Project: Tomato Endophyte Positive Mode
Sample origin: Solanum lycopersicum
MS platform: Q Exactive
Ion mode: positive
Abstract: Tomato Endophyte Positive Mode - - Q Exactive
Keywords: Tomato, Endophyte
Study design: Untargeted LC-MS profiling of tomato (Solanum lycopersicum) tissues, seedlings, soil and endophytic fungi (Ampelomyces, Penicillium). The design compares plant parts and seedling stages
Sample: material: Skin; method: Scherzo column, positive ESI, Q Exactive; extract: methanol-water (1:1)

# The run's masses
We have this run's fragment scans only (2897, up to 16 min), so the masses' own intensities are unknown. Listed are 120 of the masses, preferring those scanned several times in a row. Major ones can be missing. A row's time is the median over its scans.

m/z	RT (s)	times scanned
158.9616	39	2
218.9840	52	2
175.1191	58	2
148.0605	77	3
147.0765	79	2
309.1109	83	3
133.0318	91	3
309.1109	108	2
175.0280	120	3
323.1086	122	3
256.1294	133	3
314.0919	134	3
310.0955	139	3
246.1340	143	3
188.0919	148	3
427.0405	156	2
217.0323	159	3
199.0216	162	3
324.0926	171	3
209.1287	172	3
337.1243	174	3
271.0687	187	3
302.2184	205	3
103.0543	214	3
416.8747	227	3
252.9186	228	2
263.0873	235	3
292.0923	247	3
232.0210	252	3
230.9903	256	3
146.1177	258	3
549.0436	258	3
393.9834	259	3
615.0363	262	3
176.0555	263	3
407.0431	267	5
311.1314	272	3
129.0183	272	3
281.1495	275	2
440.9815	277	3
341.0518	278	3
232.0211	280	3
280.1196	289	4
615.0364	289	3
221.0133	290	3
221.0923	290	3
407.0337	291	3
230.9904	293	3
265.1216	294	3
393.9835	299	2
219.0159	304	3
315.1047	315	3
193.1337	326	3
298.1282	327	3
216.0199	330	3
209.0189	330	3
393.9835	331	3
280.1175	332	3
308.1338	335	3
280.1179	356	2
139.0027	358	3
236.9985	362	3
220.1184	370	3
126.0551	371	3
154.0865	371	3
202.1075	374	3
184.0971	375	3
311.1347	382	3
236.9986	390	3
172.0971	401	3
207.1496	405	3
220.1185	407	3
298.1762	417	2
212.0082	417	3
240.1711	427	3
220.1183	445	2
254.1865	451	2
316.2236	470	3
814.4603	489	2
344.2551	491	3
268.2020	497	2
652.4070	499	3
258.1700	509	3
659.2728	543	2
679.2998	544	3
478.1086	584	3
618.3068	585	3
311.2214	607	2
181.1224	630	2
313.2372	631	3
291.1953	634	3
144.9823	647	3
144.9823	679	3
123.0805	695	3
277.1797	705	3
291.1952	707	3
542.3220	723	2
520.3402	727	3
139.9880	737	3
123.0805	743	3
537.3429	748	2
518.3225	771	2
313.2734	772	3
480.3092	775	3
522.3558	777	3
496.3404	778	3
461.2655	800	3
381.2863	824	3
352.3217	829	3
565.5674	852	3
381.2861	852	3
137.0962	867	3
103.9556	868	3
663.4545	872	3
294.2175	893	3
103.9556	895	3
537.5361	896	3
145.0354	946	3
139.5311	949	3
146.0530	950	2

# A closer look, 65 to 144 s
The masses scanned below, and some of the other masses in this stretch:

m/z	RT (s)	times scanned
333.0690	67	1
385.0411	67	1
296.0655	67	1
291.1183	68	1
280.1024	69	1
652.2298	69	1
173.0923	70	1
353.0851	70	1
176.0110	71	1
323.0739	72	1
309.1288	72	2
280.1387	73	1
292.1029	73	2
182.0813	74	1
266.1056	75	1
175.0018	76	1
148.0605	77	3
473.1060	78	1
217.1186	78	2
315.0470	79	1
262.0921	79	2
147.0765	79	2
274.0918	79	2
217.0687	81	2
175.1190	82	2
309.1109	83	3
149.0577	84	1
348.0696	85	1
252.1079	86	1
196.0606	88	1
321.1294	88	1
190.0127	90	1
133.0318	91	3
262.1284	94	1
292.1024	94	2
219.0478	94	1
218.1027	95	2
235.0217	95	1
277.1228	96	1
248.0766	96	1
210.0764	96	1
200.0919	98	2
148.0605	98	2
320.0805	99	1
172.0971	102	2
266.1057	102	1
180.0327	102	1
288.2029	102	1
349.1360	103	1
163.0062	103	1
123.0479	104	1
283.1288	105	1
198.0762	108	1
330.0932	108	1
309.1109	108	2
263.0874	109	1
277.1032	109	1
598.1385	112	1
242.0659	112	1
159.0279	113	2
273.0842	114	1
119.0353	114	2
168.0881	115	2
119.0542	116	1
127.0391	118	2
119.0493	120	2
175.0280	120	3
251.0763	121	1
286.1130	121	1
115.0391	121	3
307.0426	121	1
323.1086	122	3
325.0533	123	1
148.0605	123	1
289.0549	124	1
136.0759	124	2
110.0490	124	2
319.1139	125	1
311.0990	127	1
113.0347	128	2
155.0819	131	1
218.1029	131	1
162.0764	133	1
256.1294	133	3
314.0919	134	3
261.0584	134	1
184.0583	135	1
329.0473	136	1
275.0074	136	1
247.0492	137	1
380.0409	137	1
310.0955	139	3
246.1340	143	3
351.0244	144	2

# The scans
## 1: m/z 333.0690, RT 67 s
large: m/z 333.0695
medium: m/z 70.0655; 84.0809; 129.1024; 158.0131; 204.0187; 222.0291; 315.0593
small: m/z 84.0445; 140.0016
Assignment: Losses from the precursor: H2O to 315.0593. Candidate ion formulas, none certain: C13H14N2NaO7+ 0.59; C10H18KN2O8+ 0.40. If right, neutral C13H14N2O7, [M+Na]+. If C13H14N2NaO7+: assigned ions: 315.0593 C13H12N2NaO6+, 84.0809 C5H10N+, 84.0445 C4H6NO+, 70.0655 C4H8N+. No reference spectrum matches.

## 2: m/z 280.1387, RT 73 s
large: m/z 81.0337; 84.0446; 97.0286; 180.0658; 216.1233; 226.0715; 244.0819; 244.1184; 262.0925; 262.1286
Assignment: Likely formula C11H21NO7 ([M+H]+, ion C11H22NO7+).
Fragment ions:
262.1286 C11H20NO6+ (H2O lost)
244.1184 C11H18NO5+ (2 H2O lost)
216.1233 C10H18NO4+ (CH2O2 + H2O lost)
180.0658 C9H10NO3+
97.0286 C5H5O2+
84.0446 C4H6NO+
81.0337 C5H5O+

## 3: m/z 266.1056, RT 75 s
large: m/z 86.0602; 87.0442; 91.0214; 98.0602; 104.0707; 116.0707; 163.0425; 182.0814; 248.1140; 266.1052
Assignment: Likely formula C10H19NO5S ([M+H]+, ion C10H20NO5S+).
Fragment ions:
266.1052 precursor
182.0814 C9H12NO3+
163.0425 C6H11O3S+
116.0707 C5H10NO2+
104.0707 C4H10NO2+
98.0602 C5H8NO+
91.0214 C3H7OS+
87.0442 C4H7O2+
86.0602 C4H8NO+

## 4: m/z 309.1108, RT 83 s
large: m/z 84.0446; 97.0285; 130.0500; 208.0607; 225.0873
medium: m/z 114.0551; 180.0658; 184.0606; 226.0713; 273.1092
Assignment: Ion formula probably C11H21N2O6S+.
Fragment ions:
273.1092 C11H17N2O6+
226.0713 C10H12NO5+
225.0873 C10H13N2O4+
208.0607 C10H10NO4+
184.0606 C8H10NO4+
180.0658 C9H10NO3+
130.0500 C5H8NO3+
114.0551 C5H8NO2+
97.0285 C5H5O2+
84.0446 C4H6NO+
Chance of each structure for C11H20N2O6S [M+H]+:
CSCC(O)C(O)C(=O)CNC(CCC(N)=O)C(=O)O (in silico) 0.12
other 0.88

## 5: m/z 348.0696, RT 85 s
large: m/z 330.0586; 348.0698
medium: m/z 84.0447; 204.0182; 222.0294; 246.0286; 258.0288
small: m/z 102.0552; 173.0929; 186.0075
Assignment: Likely Pancratistatin, O=C1NC2C(O)C(O)C(O)C(O)C2c2cc3c(c(O)c21)OCO3 (C14H15NO8, [M+Na]+).
Fragment ions:
348.0698 precursor
330.0586 C14H13NNaO7+ (H2O lost)
102.0552 C4H8NO2+
84.0447 C4H6NO+
Chance of each structure for C14H15NO8 [M+Na]+:
Pancratistatin, O=C1NC2C(O)C(O)C(O)C(O)C2c2cc3c(c(O)c21)OCO3 0.71
other 0.29

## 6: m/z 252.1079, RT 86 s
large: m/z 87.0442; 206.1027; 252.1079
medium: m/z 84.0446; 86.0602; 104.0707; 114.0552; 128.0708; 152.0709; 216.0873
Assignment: Likely formula C9H17NO7 ([M+H]+, ion C9H18NO7+). Class: Carboxylic acids and derivatives.
Fragment ions:
252.1079 precursor
216.0873 C9H14NO5+ (2 H2O lost)
206.1027 C8H16NO5+ (CH2O2 lost)
152.0709 C8H10NO2+
128.0708 C6H10NO2+
114.0552 C5H8NO2+
104.0707 C4H10NO2+
87.0442 C4H7O2+
86.0602 C4H8NO+
84.0446 C4H6NO+
Chance of each structure for C9H17NO7 [M+H]+:
O=C(O)CCC(NCC(O)C(O)CO)C(=O)O 0.13
other 0.87

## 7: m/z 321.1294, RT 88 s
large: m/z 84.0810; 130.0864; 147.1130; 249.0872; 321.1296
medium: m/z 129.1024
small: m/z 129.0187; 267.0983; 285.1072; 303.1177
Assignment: Likely formula C12H20N2O8 ([M+H]+, ion C12H21N2O8+). Class: Carboxylic acids and derivatives.
Fragment ions:
321.1296 precursor
249.0872 C12H13N2O4+
147.1130 C6H15N2O2+
130.0864 C6H12NO2+
129.1024 C6H13N2O+
84.0810 C5H10N+
Chance of each structure for C12H20N2O8 [M+H]+:
NCCCCC(NC(=O)C(O)(CC(=O)O)CC(=O)O)C(=O)O (in silico) 0.07
NCCCCC(NC(=O)CC(O)(CC(=O)O)C(=O)O)C(=O)O (in silico) 0.05
NC(CCCCNC(=O)C(O)(CC(=O)O)CC(=O)O)C(=O)O 0.05
other 0.83

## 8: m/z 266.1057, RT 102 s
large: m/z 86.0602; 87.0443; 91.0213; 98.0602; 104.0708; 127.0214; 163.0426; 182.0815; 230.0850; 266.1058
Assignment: Likely formula C10H19NO5S ([M+H]+, ion C10H20NO5S+).
Fragment ions:
266.1058 precursor
230.0850 C10H16NO3S+ (2 H2O lost)
182.0815 C9H12NO3+
163.0426 C6H11O3S+
127.0214 C6H7OS+
104.0708 C4H10NO2+
98.0602 C5H8NO+
91.0213 C3H7OS+
87.0443 C4H7O2+
86.0602 C4H8NO+

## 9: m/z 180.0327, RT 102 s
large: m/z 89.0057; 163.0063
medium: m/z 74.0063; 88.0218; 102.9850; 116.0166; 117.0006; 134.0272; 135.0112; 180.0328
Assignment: [M+H]+, C5H9NO4S, NC(CSCC(=O)O)C(=O)O, S-carboxymethyl-l-cysteine [level 2]. Class: Organic acids and derivatives / Carboxylic acids and derivatives.
Fragment ions:
180.0328 precursor
163.0063 C5H7O4S+ (NH3 lost)
135.0112 C4H7O3S+ (CH3NO lost)
134.0272 C4H8NO2S+ (CH2O2 lost)
117.0006 C4H5O2S+ (CH5NO2 lost)
116.0166 C4H6NOS+ (CH2O2 + H2O lost)
102.9850 C3H3O2S+ (C2H7NO2 lost)
89.0057 C3H5OS+ (C2H5NO3 lost)
88.0218 C3H6NS+ (C2H4O4 lost)
74.0063 C2H4NS+

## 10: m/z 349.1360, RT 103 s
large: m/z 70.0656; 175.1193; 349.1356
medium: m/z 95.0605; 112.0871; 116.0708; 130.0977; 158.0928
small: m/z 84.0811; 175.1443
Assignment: Likely formula C12H20N4O8 ([M+H]+, ion C12H21N4O8+).
Fragment ions:
349.1356 precursor
175.1443 C8H19N2O2+
175.1193 C6H15N4O2+
158.0928 C6H12N3O2+
130.0977 C5H12N3O+
116.0708 C5H10NO2+
112.0871 C5H10N3+
95.0605 C5H7N2+
84.0811 C5H10N+
70.0656 C4H8N+
Chance of each structure for C12H20N4O8 [M+H]+:
N=C(N)NCCCC(NC(=O)C(O)(CC(=O)O)CC(=O)O)C(=O)O 0.18
NC(N)=NCCCC(N)C(=O)OC(=O)CC(O)(CC(=O)O)C(=O)O 0.04
N2-(2-Carboxymethyl-2-hydroxysuccinoyl)arginine, COC(=O)C(O)(CC(=O)O)C(=O)NC(CCCNC(=N)N)C(=O)O 0.03
other 0.75

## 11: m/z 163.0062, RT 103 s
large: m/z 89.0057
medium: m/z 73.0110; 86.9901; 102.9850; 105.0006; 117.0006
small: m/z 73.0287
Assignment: Comes out with scan 9, and the two masses fit one molecule, C5H9NO4S, as [M+H]+ there and [M+H-NH3]+ here. That would make the ion C5H7O4S+.
Fragment ions:
117.0006 C4H5O2S+ (CH2O2 lost)
105.0006 C3H5O2S+ (C2H2O2 lost)
102.9850 C3H3O2S+ (C2H4O2 lost)
89.0057 C3H5OS+ (C2H2O3 lost)
86.9901 C3H3OS+ (C2H4O3 lost)
73.0110 C3H5S+ (C2H2O4 lost)

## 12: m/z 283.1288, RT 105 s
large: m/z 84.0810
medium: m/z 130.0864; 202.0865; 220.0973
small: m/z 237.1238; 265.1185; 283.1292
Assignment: Likely formula C13H18N2O5 ([M+H]+, ion C13H19N2O5+).
Fragment ions:
283.1292 precursor
220.0973 C12H14NO3+ (CH5NO2 lost)
202.0865 C12H12NO2+
130.0864 C6H12NO2+
84.0810 C5H10N+

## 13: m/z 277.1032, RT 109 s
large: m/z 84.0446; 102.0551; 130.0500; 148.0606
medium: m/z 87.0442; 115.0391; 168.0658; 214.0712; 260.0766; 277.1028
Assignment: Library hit: .gamma.-Glutamyl-L-glutamic Acid; C10H16N2O7; [M+H]+; NC(CCC(=O)NC(CCC(=O)O)C(=O)O)C(=O)O. Class: Carboxylic acids and derivatives.
Fragment ions:
277.1028 precursor
260.0766 C10H14NO7+ (NH3 lost)
214.0712 C9H12NO5+ (CH5NO2 lost)
168.0658 C8H10NO3+
148.0606 C5H10NO4+ (piece *NC(CCC(=O)O)C(=O)O)
130.0500 C5H8NO3+ (piece *C(=O)CCC(N)C(=O)O)
102.0551 C4H8NO2+ (piece *CCC(N)C(=O)O)
84.0446 C4H6NO+

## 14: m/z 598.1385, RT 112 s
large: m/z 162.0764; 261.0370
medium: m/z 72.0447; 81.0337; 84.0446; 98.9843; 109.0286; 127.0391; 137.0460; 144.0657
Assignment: The ion is C18H33NO19P+. Class: Organooxygen compounds.
Fragment ions:
261.0370 C6H14O9P+
162.0764 C6H12NO4+
144.0657 C6H10NO3+
127.0391 C6H7O3+
109.0286 C6H5O2+
98.9843 H4O4P+
84.0446 C4H6NO+
81.0337 C5H5O+
72.0447 C3H6NO+

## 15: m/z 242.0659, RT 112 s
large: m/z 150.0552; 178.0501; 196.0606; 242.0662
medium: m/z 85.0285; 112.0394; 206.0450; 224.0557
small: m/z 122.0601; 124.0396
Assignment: Likely formula C10H11NO6 ([M+H]+, ion C10H12NO6+).
Fragment ions:
242.0662 precursor
224.0557 C10H10NO5+ (H2O lost)
206.0450 C10H8NO4+ (2 H2O lost)
196.0606 C9H10NO4+ (CH2O2 lost)
178.0501 C9H8NO3+ (CH2O2 + H2O lost)
150.0552 C8H8NO2+ (C2H4O4 lost)
112.0394 C5H6NO2+
85.0285 C4H5O2+
Chance of each structure for C10H11NO6 [M+H]+:
2-(3-methyl-2,5-dioxopyrrol-1-yl)pentanedioic acid, CC1=CC(=O)N(C(CCC(=O)O)C(=O)O)C1=O 0.42
2-(4-methyl-2,5-dioxopyrrol-3-yl)pentanedioic acid, CC1=C(C(CCC(=O)O)C(=O)O)C(=O)NC1=O 0.04
other 0.54

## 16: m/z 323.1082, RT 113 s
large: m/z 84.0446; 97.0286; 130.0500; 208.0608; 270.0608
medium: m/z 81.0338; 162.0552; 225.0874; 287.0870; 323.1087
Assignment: Likely formula C11H18N2O9 ([M+H]+, ion C11H19N2O9+).
Fragment ions:
323.1087 precursor
287.0870 C11H15N2O7+ (2 H2O lost)
270.0608 C11H12NO7+ (2 H2O + NH3 lost)
225.0874 C10H13N2O4+
208.0608 C10H10NO4+
162.0552 C9H8NO2+
130.0500 C5H8NO3+
97.0286 C5H5O2+
84.0446 C4H6NO+
81.0338 C5H5O+

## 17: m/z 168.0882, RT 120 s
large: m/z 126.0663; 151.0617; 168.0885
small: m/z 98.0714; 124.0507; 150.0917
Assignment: Likely formula C6H9N5O ([M+H]+, ion C6H10N5O+). Class: Diazines.
Fragment ions:
168.0885 precursor
151.0617 C6H7N4O+ (NH3 lost)
126.0663 C5H8N3O+ (CH2N2 lost)

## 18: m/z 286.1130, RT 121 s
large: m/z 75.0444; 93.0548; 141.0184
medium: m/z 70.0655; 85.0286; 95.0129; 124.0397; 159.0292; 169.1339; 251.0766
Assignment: Likely formula C9H16O9 ([M+NH4]+, ion C9H20NO9+).
Fragment ions:
251.0766 C9H15O8+ (H2O + NH3 lost)
159.0292 C6H7O5+
141.0184 C6H5O4+
95.0129 C5H3O2+
93.0548 C3H9O3+
85.0286 C4H5O2+
75.0444 C3H7O2+

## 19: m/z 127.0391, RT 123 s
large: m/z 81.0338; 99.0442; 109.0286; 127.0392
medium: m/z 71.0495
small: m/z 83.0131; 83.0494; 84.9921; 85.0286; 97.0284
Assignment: The ion is C6H7O3+.
Fragment ions:
127.0392 precursor
109.0286 C6H5O2+ (H2O lost)
99.0442 C5H7O2+ (CO lost)
97.0284 C5H5O2+ (CH2O lost)
85.0286 C4H5O2+ (C2H2O lost)
84.9921 C3HO3+ (C3H6 lost)
83.0131 C4H3O2+ (C2H4O lost)
81.0338 C5H5O+ (CH2O2 lost)
71.0495 C4H7O+ (C2O2 lost)

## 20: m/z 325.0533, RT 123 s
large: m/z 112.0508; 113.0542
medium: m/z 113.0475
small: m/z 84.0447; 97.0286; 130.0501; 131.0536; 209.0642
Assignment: Ion formula probably C9H14N3O8S+. The selected precursor is its M+1 isotope peak.

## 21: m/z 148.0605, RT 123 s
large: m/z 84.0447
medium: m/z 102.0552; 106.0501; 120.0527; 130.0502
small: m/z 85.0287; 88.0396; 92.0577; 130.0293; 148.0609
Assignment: [M+H]+ of glutamic acid (C5H9NO4); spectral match. NC(CCC(=O)O)C(=O)O. Belongs to Organic acids and derivatives / Carboxylic acids and derivatives.
Fragment ions:
148.0609 precursor
130.0502 C5H8NO3+ (H2O lost)
102.0552 C4H8NO2+ (CH2O2 lost)
85.0287 C4H5O2+ (CH5NO2 lost)
84.0447 C4H6NO+ (CH2O2 + H2O lost)

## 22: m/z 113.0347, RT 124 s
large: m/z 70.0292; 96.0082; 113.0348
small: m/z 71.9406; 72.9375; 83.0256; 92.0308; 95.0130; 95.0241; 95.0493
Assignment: [M+H]+, C4H4N2O2, O=c1cc[nH]c(=O)[nH]1, Uracil [level 2] Isomers are not excluded. Compound class: Organoheterocyclic compounds > Diazines.
Fragment ions:
113.0348 precursor
96.0082 C4H2NO2+ (NH3 lost)
95.0241 C4H3N2O+ (H2O lost)
70.0292 C3H4NO+ (HNCO lost)

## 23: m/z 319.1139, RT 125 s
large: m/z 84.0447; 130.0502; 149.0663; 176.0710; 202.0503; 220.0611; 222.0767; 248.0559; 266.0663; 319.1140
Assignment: Likely formula C12H18N2O8 ([M+H]+, ion C12H19N2O8+). Class: Carboxylic acids and derivatives.
Fragment ions:
319.1140 precursor
266.0663 C12H12NO6+ (2 H2O + NH3 lost)
248.0559 C12H10NO5+
222.0767 C11H12NO4+
220.0611 C11H10NO4+
202.0503 C11H8NO3+
176.0710 C10H10NO2+
130.0502 C5H8NO3+
84.0447 C4H6NO+

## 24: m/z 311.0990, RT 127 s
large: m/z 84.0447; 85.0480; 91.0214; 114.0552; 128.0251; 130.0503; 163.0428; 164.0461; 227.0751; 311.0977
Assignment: Ion formula probably C12H15N4O6+.
Fragment ions:
311.0977 precursor
164.0461 C7H6N3O2+
130.0503 C5H8NO3+
114.0552 C5H8NO2+
84.0447 C4H6NO+

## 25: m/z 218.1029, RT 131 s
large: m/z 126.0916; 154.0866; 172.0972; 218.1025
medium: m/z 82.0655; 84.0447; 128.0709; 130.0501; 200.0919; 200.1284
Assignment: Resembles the [M+H]+ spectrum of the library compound (CC(NC(CCC(=O)O)C(=O)O)C(=O)O, m/z 220.0816); the precursor differs by +CH2 -O. That gives C9H15NO5 ([M+H]+). The formula is firmer than the structure.
Fragment ions:
218.1025 precursor
200.0919 C9H14NO4+ (H2O lost)
172.0972 C8H14NO3+ (CH2O2 lost)
154.0866 C8H12NO2+ (CH2O2 + H2O lost)
128.0709 C6H10NO2+ (C3H6O3 lost)
126.0916 C7H12NO+ (C2H4O4 lost)
84.0447 C4H6NO+
82.0655 C5H8N+

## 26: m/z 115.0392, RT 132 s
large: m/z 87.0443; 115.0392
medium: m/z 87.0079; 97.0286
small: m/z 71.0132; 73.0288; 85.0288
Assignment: The ion is C5H7O3+.
Fragment ions:
115.0392 precursor
97.0286 C5H5O2+ (H2O lost)
87.0443 C4H7O2+ (CO lost)
87.0079 C3H3O3+ (C2H4 lost)

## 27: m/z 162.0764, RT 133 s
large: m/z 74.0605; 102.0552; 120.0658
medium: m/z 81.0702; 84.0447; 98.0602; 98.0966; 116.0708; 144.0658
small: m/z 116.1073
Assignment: Likely formula C6H11NO4 ([M+H]+, ion C6H12NO4+). Class: Carboxylic acids and derivatives.
Fragment ions:
144.0658 C6H10NO3+ (H2O lost)
120.0658 C4H10NO3+ (C2H2O lost)
116.0708 C5H10NO2+ (CH2O2 lost)
102.0552 C4H8NO2+ (C2H4O2 lost)
98.0602 C5H8NO+ (CH2O2 + H2O lost)
84.0447 C4H6NO+ (C2H6O3 lost)
74.0605 C3H8NO+ (C3H4O3 lost)
Chance of each structure for C6H11NO4 [M+H]+:
N-acetyl-threonine, CC(=O)NC(C(=O)O)C(C)O 0.35
other 0.65

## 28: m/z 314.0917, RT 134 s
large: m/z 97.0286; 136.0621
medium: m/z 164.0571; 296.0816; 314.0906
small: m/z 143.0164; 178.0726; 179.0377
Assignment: Neutral formula C11H15N5O4S ([M+H]+); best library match 5'-Deoxy-5'-(methylsulfinyl)adenosine, SMILES n1(C2OC(CS(C)=O)C(O)C2O)cnc2c(N)ncnc21. A positional isomer or stereoisomer could give the same spectrum.
Fragment ions:
314.0906 precursor
178.0726 C7H8N5O+
164.0571 C6H6N5O+
143.0164 C6H7O2S+
136.0621 C5H6N5+ protonated adenine
97.0286 C5H5O2+

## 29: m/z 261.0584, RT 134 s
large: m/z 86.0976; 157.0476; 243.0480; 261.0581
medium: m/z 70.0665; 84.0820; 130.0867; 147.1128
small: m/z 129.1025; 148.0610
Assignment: Losses from the precursor: H2O to 243.0480. No formula scored well. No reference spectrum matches.

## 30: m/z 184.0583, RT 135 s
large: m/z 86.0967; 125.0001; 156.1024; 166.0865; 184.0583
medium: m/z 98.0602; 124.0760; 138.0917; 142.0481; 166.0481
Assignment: Appears at about the same time as scan 27, and the two masses fit one molecule, C6H11NO4, as [M+H]+ there and [M+Na]+ here. The ion is then C6H11NNaO4+.

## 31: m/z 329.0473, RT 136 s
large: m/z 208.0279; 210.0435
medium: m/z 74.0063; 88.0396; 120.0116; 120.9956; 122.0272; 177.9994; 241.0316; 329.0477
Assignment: Likely formula C9H16N2O7S2 ([M+H]+, ion C9H17N2O7S2+).
Fragment ions:
329.0477 precursor
241.0316 C6H13N2O4S2+ (C3H4O3 lost)
210.0435 C6H12NO5S+
208.0279 C6H10NO5S+
122.0272 C3H8NO2S+
120.9956 C3H5O3S+
120.0116 C3H6NO2S+
88.0396 C3H6NO2+
74.0063 C2H4NS+
Chance of each structure for C9H16N2O7S2 [M+H]+:
NC(CSSCC(NC(=O)C(O)CO)C(=O)O)C(=O)O 0.19
NC(CSSCC(N)C(=O)OCC(O)C(=O)O)C(=O)O (in silico) 0.05
other 0.76

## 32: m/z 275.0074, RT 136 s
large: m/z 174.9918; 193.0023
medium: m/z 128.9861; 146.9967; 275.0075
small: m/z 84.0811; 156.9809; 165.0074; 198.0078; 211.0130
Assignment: Reads as metal adduct ion.

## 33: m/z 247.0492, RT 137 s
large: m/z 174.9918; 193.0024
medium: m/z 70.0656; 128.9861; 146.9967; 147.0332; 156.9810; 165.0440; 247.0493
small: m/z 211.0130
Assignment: Reads as metal adduct ion.

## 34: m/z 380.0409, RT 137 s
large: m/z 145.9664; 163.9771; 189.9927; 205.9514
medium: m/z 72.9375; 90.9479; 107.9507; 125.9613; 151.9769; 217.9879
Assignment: Reads as inorganic or metal-containing ion.

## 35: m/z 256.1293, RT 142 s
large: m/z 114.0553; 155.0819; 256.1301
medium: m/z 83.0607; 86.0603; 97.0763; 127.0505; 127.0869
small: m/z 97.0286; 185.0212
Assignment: The ion is C11H18N3O4+. Class: Carboxylic acids and derivatives.
Fragment ions:
256.1301 precursor
155.0819 C7H11N2O2+
127.0869 C6H11N2O+
127.0505 C5H7N2O2+
114.0553 C5H8NO2+
97.0763 C5H9N2+
97.0286 C5H5O2+
86.0603 C4H8NO+
83.0607 C4H7N2+

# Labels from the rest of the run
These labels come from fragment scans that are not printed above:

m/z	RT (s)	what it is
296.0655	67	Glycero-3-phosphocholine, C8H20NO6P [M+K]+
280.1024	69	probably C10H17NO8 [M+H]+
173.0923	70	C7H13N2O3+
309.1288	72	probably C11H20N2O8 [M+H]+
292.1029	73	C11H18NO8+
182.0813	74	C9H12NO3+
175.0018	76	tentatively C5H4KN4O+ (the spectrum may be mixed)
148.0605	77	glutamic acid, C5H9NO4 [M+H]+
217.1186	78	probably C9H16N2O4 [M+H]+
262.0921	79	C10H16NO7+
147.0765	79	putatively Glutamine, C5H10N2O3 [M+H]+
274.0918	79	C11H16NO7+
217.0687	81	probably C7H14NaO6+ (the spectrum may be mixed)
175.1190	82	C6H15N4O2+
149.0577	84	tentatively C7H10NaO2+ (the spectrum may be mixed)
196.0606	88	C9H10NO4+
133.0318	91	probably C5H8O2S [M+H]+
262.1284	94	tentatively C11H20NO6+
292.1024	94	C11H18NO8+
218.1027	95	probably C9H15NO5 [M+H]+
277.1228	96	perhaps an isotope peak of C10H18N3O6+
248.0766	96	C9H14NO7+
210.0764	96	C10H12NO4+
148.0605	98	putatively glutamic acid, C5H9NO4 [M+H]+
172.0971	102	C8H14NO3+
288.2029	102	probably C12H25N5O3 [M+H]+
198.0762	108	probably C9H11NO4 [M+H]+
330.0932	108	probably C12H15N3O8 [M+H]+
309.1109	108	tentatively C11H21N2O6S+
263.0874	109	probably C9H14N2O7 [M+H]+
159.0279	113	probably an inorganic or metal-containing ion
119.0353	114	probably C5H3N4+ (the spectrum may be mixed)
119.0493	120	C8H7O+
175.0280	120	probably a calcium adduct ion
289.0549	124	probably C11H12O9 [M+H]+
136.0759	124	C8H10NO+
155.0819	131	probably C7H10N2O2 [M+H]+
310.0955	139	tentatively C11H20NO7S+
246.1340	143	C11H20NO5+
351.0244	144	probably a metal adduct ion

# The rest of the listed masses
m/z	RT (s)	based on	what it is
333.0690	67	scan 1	unassigned
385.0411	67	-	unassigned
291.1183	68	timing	probably [M+H-H2O]+ of the molecule that gives 309.1288 (C11H20N2O8)
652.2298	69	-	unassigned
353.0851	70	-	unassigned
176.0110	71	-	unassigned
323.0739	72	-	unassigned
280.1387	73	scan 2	probably C11H21NO7 [M+H]+
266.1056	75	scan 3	probably C10H19NO5S [M+H]+
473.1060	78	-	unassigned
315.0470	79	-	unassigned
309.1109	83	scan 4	tentatively C11H21N2O6S+
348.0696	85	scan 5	likely Pancratistatin, C14H15NO8 [M+Na]+
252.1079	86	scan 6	probably C9H17NO7 [M+H]+
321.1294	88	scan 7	probably C12H20N2O8 [M+H]+
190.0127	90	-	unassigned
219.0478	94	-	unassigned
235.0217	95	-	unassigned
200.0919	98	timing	probably [M+H-H2O]+ of the molecule that gives 218.1027 (C9H15NO5)
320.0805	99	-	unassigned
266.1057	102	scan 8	probably C10H19NO5S [M+H]+
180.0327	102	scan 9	putatively S-carboxymethyl-l-cysteine, C5H9NO4S [M+H]+
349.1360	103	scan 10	probably C12H20N4O8 [M+H]+
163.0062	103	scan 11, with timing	probably [M+H-NH3]+ of the molecule that gives 180.0327 (putatively S-carboxymethyl-l-cysteine)
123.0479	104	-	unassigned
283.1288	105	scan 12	probably C13H18N2O5 [M+H]+
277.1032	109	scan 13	putatively .gamma.-Glutamyl-L-glutamic Acid, C10H16N2O7 [M+H]+
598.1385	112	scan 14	C18H33NO19P+
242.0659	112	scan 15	probably C10H11NO6 [M+H]+
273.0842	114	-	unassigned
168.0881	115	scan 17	probably C6H9N5O [M+H]+
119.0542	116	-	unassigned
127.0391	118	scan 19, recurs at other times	C6H7O3+ (perhaps background, or a peak's tail)
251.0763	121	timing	probably [M+H-H2O]+ of the molecule that gives 286.1130 (C9H16O9)
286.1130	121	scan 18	probably C9H16O9 [M+NH4]+
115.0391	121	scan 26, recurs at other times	C5H7O3+ (perhaps background, or a peak's tail)
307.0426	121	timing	probably [M+K]+ of the molecule that gives 286.1130 (C9H16O9)
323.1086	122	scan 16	probably C11H18N2O9 [M+H]+
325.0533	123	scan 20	perhaps an isotope peak of C9H14N3O8S+
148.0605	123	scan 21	putatively glutamic acid, C5H9NO4 [M+H]+
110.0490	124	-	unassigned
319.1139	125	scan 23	probably C12H18N2O8 [M+H]+
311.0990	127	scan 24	tentatively C12H15N4O6+
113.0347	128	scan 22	putatively Uracil, C4H4N2O2 [M+H]+
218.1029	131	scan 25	probably C9H15NO5 [M+H]+
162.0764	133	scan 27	probably C6H11NO4 [M+H]+
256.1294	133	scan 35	C11H18N3O4+
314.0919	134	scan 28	putatively 5'-Deoxy-5'-(methylsulfinyl)adenosine, C11H15N5O4S [M+H]+
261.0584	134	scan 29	unassigned
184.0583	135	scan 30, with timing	probably [M+Na]+ of the molecule that gives 162.0764 (C6H11NO4)
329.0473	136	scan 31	probably C9H16N2O7S2 [M+H]+
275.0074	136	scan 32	probably a metal adduct ion
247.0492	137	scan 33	probably a metal adduct ion
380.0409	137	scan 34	probably an inorganic or metal-containing ion

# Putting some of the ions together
- At 72 s, 2 masses probably come from one molecule, C11H20N2O8: 309.1288 [M+H]+ and 291.1183 [M+H-H2O]+.
- At 95 s, 2 masses probably come from one molecule, C9H15NO5: 218.1027 [M+H]+ and 200.0919 [M+H-H2O]+.
- At 102 s, 2 masses probably come from one molecule, putatively S-carboxymethyl-l-cysteine (C5H9NO4S): 180.0327 [M+H]+ and 163.0062 [M+H-NH3]+.
- At 121 s, 3 masses probably come from one molecule, C9H16O9: 286.1130 [M+NH4]+, 307.0426 [M+K]+ and 251.0763 [M+H-H2O]+.
- At 133 s, 2 masses probably come from one molecule, C6H11NO4: 162.0764 [M+H]+ and 184.0583 [M+Na]+.